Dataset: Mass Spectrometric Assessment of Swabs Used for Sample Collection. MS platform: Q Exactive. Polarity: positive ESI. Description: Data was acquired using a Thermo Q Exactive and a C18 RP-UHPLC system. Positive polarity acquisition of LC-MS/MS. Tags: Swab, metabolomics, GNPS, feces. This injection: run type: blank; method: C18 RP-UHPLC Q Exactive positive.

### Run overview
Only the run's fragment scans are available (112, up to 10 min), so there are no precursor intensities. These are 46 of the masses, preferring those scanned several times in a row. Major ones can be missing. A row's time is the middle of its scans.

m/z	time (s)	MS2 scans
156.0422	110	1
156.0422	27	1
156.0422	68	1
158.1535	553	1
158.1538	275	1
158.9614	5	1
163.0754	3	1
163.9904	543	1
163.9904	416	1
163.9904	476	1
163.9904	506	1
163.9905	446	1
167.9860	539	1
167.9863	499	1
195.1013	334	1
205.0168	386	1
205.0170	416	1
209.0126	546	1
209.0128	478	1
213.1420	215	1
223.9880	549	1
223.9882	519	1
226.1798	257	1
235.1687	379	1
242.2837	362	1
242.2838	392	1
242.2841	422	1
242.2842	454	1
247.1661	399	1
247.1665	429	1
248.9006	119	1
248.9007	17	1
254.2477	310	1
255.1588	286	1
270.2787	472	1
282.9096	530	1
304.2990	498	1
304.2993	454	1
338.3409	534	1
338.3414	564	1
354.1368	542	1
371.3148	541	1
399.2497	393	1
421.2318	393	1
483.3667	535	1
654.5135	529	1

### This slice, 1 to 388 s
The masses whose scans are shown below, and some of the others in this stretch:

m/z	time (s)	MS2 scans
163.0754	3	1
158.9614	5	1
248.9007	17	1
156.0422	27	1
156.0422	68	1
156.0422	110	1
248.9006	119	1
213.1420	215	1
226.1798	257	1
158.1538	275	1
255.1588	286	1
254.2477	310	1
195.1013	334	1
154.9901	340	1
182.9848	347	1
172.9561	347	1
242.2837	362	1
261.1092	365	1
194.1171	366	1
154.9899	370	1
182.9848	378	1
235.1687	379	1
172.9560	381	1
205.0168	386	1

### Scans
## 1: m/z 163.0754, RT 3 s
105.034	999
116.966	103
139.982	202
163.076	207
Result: Composition C10H11O2+; not identified further. Confidence 1.00.
Chance of each structure for C10H10O2 [M+H]+: Allyl benzoate, C=CCOC(=O)c1ccccc1 0.48; Benzoylacetone, CC(=O)CC(=O)c1ccccc1 0.17; other 0.35
Peak formulas, by exact mass: 105.034: C7H5O+ (C3H6O lost); 163.076: C10H11O2+ (precursor)

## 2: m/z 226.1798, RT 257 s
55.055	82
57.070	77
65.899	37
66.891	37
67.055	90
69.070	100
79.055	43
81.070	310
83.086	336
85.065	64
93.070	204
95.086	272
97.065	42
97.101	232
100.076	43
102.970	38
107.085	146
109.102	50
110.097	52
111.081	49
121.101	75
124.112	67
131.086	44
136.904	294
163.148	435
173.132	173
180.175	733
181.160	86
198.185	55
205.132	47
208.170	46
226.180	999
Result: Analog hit: FA 13:1;O2 | [M+H-H2O]+ | delta -0.9840 | +HN -O. That gives C13H24NO2+. The formula is firmer than the structure.
Peak formulas, by exact mass: 55.055: C4H7+; 57.070: C4H9+; 67.055: C5H7+; 69.070: C5H9+; 79.055: C6H7+; 81.070: C6H9+; 83.086: C6H11+; 85.065: C5H9O+; 93.070: C7H9+; 95.086: C7H11+; 97.065: C6H9O+; 97.101: C7H13+; 100.076: C5H10NO+; 107.085: C8H11+; 109.102: C8H13+; 110.097: C7H12N+; 111.081: C7H11O+; 121.101: C9H13+; 124.112: C8H14N+; 163.148: C12H19+ (CH5NO2 lost); 180.175: C12H22N+ (CH2O2 lost); 181.160: C12H21O+ (CH3NO lost); 226.180: C13H24NO2+ (precursor)

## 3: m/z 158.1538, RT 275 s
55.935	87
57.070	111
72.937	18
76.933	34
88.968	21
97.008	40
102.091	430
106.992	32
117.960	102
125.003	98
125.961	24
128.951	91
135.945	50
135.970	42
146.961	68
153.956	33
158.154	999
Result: Likely formula C9H19NO ([M+H]+, ion C9H20NO+). Confidence 0.92.
Peak formulas, by exact mass: 57.070: C4H9+; 102.091: C5H12NO+ (C4H8 lost); 158.154: C9H20NO+ (precursor)

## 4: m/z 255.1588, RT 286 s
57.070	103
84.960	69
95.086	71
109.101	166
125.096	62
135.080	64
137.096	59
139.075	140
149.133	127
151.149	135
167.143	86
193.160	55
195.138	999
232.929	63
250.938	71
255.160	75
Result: Likely formula C14H22O4 ([M+H]+, ion C14H23O4+). Confidence 0.90.
Peak formulas, by exact mass: 57.070: C4H9+; 95.086: C7H11+; 109.101: C8H13+; 125.096: C8H13O+; 135.080: C9H11O+; 137.096: C9H13O+; 139.075: C8H11O2+; 149.133: C11H17+; 151.149: C11H19+; 167.143: C11H19O+ (C3H4O3 lost); 193.160: C13H21O+ (CH2O3 lost); 195.138: C12H19O2+ (C2H4O2 lost); 255.160: C14H23O4+ (precursor)

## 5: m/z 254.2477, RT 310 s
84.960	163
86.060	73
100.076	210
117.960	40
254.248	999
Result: Composition C16H32NO+; not identified further. Confidence 0.99.
Peak formulas, by exact mass: 86.060: C4H8NO+; 100.076: C5H10NO+; 254.248: C16H32NO+ (precursor)

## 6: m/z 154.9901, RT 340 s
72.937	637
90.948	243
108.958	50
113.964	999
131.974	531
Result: Reads as inorganic or metal-containing ion. Confidence 0.80.

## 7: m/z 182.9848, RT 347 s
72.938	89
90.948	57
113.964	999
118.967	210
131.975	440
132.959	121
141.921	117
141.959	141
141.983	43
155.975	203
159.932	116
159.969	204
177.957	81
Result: Reads as inorganic or metal-containing ion. Confidence 0.80.

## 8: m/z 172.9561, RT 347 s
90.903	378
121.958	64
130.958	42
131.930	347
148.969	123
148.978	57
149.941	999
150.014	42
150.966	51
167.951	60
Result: Reads as inorganic or metal-containing ion. Confidence 0.80.

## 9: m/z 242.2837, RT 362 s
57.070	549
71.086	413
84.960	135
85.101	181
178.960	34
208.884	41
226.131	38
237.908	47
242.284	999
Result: Composition C16H36N+; not identified further. Confidence 1.00. Class: Organonitrogen compounds.
Peak formulas, by exact mass: 57.070: C4H9+; 71.086: C5H11+; 85.101: C6H13+; 242.284: C16H36N+ (precursor)

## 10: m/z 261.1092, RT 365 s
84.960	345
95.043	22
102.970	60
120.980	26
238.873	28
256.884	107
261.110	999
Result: Reads as inorganic or metal-containing ion. Confidence 0.80.

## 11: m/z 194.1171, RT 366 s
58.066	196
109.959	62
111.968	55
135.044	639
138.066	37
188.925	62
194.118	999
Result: Likely formula C11H15NO2 ([M+H]+, ion C11H16NO2+). This scan alone may not settle the call. Confidence 0.75.
Peak formulas, by exact mass: 58.066: C3H8N+; 135.044: C8H7O2+ (C3H9N lost); 194.118: C11H16NO2+ (precursor)

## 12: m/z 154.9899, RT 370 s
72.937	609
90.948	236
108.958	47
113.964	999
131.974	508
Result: Reads as inorganic or metal-containing ion. Confidence 0.80.

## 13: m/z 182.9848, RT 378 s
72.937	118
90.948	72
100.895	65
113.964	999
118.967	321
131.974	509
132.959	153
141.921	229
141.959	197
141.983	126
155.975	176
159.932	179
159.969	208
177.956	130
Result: Reads as inorganic or metal-containing ion. Confidence 0.80.

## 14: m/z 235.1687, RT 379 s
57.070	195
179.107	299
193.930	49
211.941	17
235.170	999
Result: Likely 3,5-Ditert-butyl-4-hydroxybenzaldehyde, CC(C)(C)c1cc(C=O)cc(C(C)(C)C)c1O (C15H22O2, [M+H]+). Confidence 0.88.
Chance of each structure for C15H22O2 [M+H]+: 3,5-Ditert-butyl-4-hydroxybenzaldehyde, CC(C)(C)c1cc(C=O)cc(C(C)(C)C)c1O 0.88; 3,5-Di-tert-butylsalicylaldehyde, CC(C)(C)c1cc(C=O)c(O)c(C(C)(C)C)c1 0.06; other 0.06
Peak formulas, by exact mass: 57.070: C4H9+ (*C(C)(C)C); 179.107: C11H15O2+ (*c1cc(C=O)cc(C(C)(C)C)c1O); 235.170: C15H23O2+ (precursor)

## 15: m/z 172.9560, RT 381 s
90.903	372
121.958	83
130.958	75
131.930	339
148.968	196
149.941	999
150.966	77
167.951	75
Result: Reads as inorganic or metal-containing ion. Confidence 0.80.

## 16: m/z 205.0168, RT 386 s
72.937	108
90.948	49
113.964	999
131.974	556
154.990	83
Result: Reads as inorganic or metal-containing ion. Confidence 0.80.

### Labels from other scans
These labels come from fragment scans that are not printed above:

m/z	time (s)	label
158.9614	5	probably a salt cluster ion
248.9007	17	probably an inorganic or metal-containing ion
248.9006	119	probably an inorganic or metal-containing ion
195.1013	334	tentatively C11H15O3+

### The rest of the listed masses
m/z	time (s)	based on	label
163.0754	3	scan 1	C10H11O2+
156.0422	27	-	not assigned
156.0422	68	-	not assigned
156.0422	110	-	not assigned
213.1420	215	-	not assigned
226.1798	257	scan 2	C13H24NO2+
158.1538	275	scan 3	probably C9H19NO [M+H]+
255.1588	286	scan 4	probably C14H22O4 [M+H]+
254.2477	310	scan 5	C16H32NO+
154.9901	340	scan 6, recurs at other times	probably an inorganic or metal-containing ion (perhaps background, or a peak's tail)
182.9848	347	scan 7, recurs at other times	probably an inorganic or metal-containing ion (perhaps background, or a peak's tail)
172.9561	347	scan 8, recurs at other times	probably an inorganic or metal-containing ion (perhaps background, or a peak's tail)
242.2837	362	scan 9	C16H36N+
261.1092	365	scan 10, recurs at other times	probably an inorganic or metal-containing ion (perhaps background, or a peak's tail)
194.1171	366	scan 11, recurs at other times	probably C11H15NO2 [M+H]+ (perhaps background, or a peak's tail)
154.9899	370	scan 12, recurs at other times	probably an inorganic or metal-containing ion (perhaps background, or a peak's tail)
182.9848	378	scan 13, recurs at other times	probably an inorganic or metal-containing ion (perhaps background, or a peak's tail)
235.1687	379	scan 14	likely 3,5-Ditert-butyl-4-hydroxybenzaldehyde, C15H22O2 [M+H]+, usually a lab contaminant
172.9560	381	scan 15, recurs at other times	probably an inorganic or metal-containing ion (perhaps background, or a peak's tail)
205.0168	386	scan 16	probably an inorganic or metal-containing ion